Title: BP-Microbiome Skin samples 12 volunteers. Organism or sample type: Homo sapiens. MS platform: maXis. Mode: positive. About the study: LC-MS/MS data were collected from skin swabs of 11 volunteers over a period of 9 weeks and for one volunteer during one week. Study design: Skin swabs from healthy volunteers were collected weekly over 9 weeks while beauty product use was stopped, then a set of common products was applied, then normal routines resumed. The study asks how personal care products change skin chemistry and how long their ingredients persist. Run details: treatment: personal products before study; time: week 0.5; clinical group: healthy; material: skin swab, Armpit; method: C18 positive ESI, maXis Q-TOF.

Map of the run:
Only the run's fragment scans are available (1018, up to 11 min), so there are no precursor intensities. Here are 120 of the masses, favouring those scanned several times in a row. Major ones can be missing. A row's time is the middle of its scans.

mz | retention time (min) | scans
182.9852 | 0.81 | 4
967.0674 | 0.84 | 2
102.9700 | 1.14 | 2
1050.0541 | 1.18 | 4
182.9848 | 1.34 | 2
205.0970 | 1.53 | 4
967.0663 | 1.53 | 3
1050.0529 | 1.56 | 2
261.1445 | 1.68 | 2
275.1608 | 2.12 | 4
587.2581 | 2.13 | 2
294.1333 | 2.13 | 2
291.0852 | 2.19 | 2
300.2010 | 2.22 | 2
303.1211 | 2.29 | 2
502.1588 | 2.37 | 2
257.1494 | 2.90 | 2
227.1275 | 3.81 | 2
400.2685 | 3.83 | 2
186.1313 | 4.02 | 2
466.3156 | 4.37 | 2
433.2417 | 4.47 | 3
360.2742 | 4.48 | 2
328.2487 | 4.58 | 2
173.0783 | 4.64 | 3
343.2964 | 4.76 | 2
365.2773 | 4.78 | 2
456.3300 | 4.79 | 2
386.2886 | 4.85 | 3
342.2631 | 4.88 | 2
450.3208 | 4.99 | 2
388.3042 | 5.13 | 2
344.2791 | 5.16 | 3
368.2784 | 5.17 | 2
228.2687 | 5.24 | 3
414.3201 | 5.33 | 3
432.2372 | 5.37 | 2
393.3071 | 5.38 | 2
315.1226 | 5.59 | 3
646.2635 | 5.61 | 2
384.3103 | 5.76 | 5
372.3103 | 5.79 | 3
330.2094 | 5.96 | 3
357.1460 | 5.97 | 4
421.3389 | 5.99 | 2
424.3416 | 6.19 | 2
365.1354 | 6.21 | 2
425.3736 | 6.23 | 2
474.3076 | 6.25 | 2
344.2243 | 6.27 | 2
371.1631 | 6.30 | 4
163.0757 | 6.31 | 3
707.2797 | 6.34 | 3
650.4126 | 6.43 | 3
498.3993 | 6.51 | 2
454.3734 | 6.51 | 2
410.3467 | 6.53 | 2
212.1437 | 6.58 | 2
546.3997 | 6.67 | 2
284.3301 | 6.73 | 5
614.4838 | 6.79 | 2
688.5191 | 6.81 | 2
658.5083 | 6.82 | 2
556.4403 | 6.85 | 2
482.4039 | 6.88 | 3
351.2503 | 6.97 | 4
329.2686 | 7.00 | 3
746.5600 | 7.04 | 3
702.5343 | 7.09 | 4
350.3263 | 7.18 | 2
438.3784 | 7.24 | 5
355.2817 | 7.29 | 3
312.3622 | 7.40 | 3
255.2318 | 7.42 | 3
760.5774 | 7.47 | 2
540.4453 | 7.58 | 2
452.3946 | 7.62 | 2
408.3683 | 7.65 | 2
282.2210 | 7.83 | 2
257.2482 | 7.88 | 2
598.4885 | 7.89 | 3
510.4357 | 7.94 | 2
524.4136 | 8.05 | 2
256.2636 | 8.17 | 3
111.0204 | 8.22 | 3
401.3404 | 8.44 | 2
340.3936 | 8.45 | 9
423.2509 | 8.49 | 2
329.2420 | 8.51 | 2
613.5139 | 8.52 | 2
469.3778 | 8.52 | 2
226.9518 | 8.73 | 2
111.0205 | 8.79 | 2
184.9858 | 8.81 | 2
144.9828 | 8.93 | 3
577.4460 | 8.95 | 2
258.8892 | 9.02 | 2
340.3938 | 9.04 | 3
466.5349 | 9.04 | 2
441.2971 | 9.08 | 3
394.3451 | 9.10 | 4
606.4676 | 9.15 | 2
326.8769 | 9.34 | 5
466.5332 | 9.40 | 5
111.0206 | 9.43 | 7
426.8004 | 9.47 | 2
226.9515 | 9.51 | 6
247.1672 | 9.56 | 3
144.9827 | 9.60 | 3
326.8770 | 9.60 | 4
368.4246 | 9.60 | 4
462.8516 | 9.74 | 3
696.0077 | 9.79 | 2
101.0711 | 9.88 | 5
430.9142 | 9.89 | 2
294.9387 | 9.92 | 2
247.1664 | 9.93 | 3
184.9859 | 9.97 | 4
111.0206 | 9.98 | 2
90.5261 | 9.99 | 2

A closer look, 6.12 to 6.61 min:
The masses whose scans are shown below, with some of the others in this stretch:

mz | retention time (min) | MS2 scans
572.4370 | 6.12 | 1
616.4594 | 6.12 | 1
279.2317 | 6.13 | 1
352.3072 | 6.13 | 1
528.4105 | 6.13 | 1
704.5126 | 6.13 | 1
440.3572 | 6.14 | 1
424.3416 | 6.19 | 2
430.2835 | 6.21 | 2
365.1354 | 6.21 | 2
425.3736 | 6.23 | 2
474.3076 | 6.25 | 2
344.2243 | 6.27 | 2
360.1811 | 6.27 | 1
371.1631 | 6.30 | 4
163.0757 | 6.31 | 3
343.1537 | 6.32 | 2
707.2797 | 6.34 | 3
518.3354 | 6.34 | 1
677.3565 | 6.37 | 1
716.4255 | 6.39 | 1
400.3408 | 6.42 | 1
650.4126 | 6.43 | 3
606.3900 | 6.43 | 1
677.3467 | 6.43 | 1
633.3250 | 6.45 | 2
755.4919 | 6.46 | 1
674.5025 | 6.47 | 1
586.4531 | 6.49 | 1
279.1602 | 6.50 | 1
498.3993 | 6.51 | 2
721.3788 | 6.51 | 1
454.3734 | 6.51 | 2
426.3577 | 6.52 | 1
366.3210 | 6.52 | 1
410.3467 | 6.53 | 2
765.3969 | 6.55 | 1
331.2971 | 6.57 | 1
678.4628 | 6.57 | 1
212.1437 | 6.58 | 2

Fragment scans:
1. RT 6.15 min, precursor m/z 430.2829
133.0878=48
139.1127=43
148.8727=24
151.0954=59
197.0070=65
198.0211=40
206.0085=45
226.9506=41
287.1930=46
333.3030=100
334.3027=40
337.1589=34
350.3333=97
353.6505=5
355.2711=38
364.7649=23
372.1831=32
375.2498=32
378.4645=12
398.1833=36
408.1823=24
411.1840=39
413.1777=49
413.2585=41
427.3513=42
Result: Composition C19H44NO7S+; not identified further. This scan alone may not settle the call.

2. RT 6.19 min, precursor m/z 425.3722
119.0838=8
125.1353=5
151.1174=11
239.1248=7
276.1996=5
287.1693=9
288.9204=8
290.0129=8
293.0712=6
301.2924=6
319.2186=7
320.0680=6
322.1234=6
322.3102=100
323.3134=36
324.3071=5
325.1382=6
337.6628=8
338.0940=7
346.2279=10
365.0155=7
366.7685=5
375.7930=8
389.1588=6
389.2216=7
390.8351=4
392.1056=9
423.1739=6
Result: C25H49N2O3+; most likely C25H48N2O3 as [M+H]+. No structure assigned. This scan alone may not settle the call. (p = 0.73).
Candidates, with the chance of each: 32% CCCCCCCCC=CCCCCCCCC(=O)NCCC[N+](C)(C)CC(=O)[O-] as [M+H]+; 5% CCCCCCCCC=CCCCCCCCC(=O)NCCC[N+](C)(C)CC(=O)O as [M]+; 63% none of these
Peaks: 322.3102 C21H40NO+ (loss of C4H9NO2)

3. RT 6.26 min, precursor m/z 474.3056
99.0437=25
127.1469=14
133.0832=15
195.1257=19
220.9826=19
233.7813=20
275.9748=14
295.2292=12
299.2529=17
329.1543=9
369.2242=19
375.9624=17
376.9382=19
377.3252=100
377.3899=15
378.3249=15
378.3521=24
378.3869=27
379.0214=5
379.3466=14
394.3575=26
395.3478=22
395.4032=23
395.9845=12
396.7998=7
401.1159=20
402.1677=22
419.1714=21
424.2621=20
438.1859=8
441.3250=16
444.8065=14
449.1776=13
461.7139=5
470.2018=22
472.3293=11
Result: Ion formula probably C21H48NO8S+. This scan alone may not settle the call. Much of the strong signal is not assigned to this ion.

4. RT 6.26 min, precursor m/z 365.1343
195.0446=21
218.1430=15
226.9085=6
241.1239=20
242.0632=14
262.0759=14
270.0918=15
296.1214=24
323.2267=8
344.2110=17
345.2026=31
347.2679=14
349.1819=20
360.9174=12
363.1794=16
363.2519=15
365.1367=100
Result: Ion formula probably C20H22NaO5+. Another ion of the same compound would help confirm this. Much of the strong signal is not assigned to this ion.

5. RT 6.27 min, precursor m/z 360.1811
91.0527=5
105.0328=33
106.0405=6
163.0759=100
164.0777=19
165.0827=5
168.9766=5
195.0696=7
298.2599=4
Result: [M+NH4]+ of C20H22O5; probably Di(propylene glycol) dibenzoate, CC(COCC(C)OC(=O)c1ccccc1)OC(=O)c1ccccc1 or a near isomer. This scan alone may not settle the call. (p = 0.79).
Candidates for C20H22O5 [M+NH4]+, with the chance of each: 46% Di(propylene glycol) dibenzoate, CC(COCC(C)OC(=O)c1ccccc1)OC(=O)c1ccccc1; 19% 2-(2-benzoyloxypropoxy)propyl benzoate, CC(COC(=O)c1ccccc1)OCC(C)OC(=O)c1ccccc1; 9% 2-(1-benzoyloxypropan-2-yloxy)propyl benzoate, CC(COC(=O)c1ccccc1)OC(C)COC(=O)c1ccccc1; 8% 3-(3-benzoyloxypropoxy)propyl benzoate, O=C(OCCCOCCCOC(=O)c1ccccc1)c1ccccc1; 18% none of these
Peaks: 163.0759 C10H11O2+ (loss of C10H15NO3); 105.0328 C7H5O+; 91.0527 C7H7+

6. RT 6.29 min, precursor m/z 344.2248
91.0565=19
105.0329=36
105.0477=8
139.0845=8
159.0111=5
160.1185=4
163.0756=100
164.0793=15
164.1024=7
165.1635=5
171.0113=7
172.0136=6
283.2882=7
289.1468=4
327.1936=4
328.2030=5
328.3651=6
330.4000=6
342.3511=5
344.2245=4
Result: Ion formula probably C14H34NO8+. The call may need more than this one scan. (p = 0.64).
Candidates for C14H30O8 [M+NH4]+, with the chance of each: 46% heptaethylene glycol, OCCOCCOCCOCCOCCOCCOCCO; 54% none of these
Peaks: 344.2245 precursor; 165.1635 C12H21+; 163.0756 C10H11O2+; 105.0329 C7H5O+

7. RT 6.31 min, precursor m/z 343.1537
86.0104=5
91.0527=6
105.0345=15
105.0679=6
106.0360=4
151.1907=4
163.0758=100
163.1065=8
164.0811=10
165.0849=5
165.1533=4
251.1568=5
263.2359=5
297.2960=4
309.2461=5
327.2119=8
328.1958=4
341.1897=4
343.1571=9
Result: Comes out with scan 5, and the two masses fit one molecule, C20H22O5, as [M+NH4]+ there and [M+H]+ here. Likely Di(propylene glycol) dibenzoate, CC(COCC(C)OC(=O)c1ccccc1)OC(=O)c1ccccc1 (C20H22O5, [M+H]+). This scan alone may not settle the call. (p = 0.76).
Candidates for C20H22O5 [M+H]+, with the chance of each: 76% Di(propylene glycol) dibenzoate, CC(COCC(C)OC(=O)c1ccccc1)OC(=O)c1ccccc1; 5% 2-(2-benzoyloxypropoxy)propyl benzoate, CC(COC(=O)c1ccccc1)OCC(C)OC(=O)c1ccccc1; 4% 3-(3-benzoyloxypropoxy)propyl benzoate, O=C(OCCCOCCCOC(=O)c1ccccc1)c1ccccc1; 15% none of these
Peaks: 343.1571 precursor; 163.0758 C10H11O2+ from *CC(C)OC(=O)c1ccccc1; 105.0345 C7H5O+ benzoyl; 91.0527 C7H7+

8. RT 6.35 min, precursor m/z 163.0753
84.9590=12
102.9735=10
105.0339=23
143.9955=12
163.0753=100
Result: Composition C10H11O2+; not identified further.

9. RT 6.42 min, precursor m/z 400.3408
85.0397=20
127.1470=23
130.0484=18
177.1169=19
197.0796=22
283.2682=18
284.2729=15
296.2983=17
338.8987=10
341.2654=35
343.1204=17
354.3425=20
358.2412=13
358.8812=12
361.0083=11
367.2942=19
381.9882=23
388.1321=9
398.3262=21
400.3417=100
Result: Ion formula probably C23H46NO4+.

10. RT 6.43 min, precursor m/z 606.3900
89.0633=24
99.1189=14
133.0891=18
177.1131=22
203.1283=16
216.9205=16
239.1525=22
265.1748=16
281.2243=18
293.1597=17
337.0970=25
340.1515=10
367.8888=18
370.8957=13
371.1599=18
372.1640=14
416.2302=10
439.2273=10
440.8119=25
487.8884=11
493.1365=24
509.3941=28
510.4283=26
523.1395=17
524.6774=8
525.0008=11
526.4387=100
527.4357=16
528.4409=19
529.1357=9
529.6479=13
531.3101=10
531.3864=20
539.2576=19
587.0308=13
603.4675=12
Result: Ion formula probably C27H60NO11S+. This scan alone may not settle the call. Much of the strong signal is not assigned to this ion.

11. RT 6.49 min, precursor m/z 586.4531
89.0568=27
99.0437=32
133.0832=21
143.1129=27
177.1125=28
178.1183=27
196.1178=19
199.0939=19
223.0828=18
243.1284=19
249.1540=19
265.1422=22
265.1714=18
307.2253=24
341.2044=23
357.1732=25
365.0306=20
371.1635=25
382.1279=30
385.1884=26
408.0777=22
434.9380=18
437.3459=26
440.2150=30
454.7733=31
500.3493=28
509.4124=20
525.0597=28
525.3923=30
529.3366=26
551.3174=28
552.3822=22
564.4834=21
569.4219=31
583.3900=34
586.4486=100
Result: Ion formula probably C29H64NO10+. The call may need more than this one scan. Much of the strong signal is not assigned to this ion.

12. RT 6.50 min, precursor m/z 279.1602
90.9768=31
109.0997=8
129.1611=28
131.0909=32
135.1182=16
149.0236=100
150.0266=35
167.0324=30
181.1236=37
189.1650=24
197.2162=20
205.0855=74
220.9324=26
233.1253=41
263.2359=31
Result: C16H23O4+; most likely C16H22O4 as [M+H]+. No structure assigned. (p = 0.83). Likely class: Benzene and substituted derivatives.
Candidates for C16H22O4 [M+H]+, with the chance of each: 17% Dibutyl phthalate, CCCCOC(=O)c1ccccc1C(=O)OCCCC; 83% none of these
Peaks: 205.0855 C12H13O3+ (loss of C4H10O); 189.1650 C14H21+ (loss of C2H2O4); 181.1236 C11H17O2+ (loss of C5H6O2); 167.0324 C8H7O4+ (loss of C8H16); 149.0236 C8H5O3+ (loss of C8H18O); 109.0997 C8H13+ (loss of C8H10O4)

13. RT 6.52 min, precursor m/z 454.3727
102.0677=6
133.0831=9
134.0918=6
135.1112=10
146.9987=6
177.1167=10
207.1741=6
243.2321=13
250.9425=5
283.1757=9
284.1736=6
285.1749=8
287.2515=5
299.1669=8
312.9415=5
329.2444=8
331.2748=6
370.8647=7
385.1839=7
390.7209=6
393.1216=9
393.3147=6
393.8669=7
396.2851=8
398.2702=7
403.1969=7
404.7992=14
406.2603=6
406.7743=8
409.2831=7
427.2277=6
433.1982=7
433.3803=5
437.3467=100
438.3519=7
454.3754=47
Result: C23H52NO7+; most likely C23H48O7 as [M+NH4]+. No structure assigned. (p = 0.92). Likely class: Organooxygen compounds. This scan alone may not settle the call.
Candidates for C23H48O7 [M+NH4]+, with the chance of each: 45% CCCCCCCCCCCOCCOCCOCCOCCOCCOCCO; 55% none of these
Peaks: 454.3754 precursor; 437.3467 C23H49O7+ (loss of NH3); 283.1757 C12H27O7+ (loss of C11H25N); 243.2321 C15H31O2+; 207.1741 C14H23O+

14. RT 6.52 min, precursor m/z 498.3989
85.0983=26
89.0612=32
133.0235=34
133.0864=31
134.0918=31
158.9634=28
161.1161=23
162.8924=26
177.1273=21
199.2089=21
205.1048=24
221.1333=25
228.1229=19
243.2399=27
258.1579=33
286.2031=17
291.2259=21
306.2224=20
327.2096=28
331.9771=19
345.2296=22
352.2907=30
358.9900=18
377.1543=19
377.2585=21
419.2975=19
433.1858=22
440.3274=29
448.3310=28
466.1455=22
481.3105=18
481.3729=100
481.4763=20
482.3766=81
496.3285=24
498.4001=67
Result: Ion formula probably C25H56NO8+. This scan alone may not settle the call. Much of the strong signal is not assigned to this ion.

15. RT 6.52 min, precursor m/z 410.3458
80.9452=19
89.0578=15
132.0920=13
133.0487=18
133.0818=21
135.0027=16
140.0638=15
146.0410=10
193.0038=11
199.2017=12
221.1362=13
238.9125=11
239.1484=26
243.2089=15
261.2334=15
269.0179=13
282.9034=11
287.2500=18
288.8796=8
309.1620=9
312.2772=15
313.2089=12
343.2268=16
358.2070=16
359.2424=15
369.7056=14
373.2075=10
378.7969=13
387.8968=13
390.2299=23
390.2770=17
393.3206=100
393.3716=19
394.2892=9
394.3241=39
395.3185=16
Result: Composition C21H48NO6+; not identified further. This scan alone may not settle the call. Much of the strong signal is not assigned to this ion.

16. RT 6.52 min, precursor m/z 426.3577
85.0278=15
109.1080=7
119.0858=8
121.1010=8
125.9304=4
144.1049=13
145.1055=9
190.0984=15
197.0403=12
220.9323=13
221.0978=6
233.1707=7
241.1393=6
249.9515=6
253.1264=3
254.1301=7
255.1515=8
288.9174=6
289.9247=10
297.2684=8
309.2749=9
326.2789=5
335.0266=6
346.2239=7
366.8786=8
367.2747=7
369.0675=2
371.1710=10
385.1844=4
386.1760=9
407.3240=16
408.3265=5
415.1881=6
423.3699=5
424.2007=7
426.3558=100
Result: Ion formula probably C25H48NO4+. This scan alone may not settle the call.

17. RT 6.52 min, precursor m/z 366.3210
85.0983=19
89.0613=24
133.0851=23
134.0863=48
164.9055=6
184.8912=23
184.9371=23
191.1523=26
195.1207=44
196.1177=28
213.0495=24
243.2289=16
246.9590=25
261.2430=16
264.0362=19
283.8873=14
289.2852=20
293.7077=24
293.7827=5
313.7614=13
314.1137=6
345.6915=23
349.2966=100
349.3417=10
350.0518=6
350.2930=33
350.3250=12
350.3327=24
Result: Composition C19H44NO5+; not identified further. This scan alone may not settle the call.

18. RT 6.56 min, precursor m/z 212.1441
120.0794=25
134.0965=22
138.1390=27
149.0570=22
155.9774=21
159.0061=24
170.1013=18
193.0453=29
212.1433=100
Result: C15H18N+; most likely C15H17N as [M+H]+. No structure assigned.

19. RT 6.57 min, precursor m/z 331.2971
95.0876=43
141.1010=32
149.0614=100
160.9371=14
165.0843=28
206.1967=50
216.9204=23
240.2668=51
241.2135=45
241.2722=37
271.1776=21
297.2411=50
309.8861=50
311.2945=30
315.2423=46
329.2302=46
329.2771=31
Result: Ion formula probably C18H39N2O3+. Another ion of the same compound would help confirm this. Much of the strong signal is not assigned to this ion.

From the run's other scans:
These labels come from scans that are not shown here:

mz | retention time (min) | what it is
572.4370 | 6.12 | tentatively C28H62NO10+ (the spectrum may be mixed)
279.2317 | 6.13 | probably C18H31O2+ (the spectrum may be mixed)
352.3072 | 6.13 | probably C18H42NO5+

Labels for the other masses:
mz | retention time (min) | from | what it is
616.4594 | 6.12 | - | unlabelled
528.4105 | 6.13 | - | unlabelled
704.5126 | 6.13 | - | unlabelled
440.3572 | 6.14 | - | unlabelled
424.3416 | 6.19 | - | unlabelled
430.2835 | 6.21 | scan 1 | probably C19H44NO7S+
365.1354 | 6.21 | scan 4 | tentatively C20H22NaO5+ (the spectrum may be mixed)
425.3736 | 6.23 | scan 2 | probably C25H48N2O3 [M+H]+
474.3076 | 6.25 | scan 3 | tentatively C21H48NO8S+ (the spectrum may be mixed)
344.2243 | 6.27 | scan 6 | tentatively C14H34NO8+
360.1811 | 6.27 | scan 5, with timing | probably [M+NH4]+ of the molecule that gives 343.1537 (likely Di(propylene glycol) dibenzoate), usually a lab contaminant
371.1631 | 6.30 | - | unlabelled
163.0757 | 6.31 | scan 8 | probably C10H11O2+
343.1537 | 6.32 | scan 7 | likely Di(propylene glycol) dibenzoate, C20H22O5 [M+H]+, usually a lab contaminant
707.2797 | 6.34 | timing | probably [2M+Na]+ of the molecule that gives 343.1537 (likely Di(propylene glycol) dibenzoate), usually a lab contaminant
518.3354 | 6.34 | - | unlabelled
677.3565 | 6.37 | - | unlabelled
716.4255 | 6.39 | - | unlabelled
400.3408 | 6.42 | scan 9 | tentatively C23H46NO4+
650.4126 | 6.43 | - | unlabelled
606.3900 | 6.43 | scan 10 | tentatively C27H60NO11S+ (the spectrum may be mixed)
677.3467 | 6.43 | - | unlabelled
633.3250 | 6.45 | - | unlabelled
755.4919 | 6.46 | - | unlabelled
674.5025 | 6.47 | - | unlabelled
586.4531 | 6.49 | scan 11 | tentatively C29H64NO10+ (the spectrum may be mixed)
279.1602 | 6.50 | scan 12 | probably C16H22O4 [M+H]+
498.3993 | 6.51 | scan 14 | tentatively C25H56NO8+ (the spectrum may be mixed)
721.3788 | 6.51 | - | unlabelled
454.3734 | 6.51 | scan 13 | probably C23H48O7 [M+NH4]+
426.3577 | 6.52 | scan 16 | tentatively C25H48NO4+
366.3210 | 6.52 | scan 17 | probably C19H44NO5+
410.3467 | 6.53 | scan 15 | probably C21H48NO6+ (the spectrum may be mixed)
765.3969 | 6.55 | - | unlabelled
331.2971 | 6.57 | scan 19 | tentatively C18H39N2O3+ (the spectrum may be mixed)
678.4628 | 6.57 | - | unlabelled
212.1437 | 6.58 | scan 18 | probably C15H17N [M+H]+

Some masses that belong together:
- At 6.32 min, 3 masses probably come from one molecule, likely Di(propylene glycol) dibenzoate (C20H22O5), usually a lab contaminant: 343.1537 [M+H]+, 360.1811 [M+NH4]+ and 707.2797 [2M+Na]+.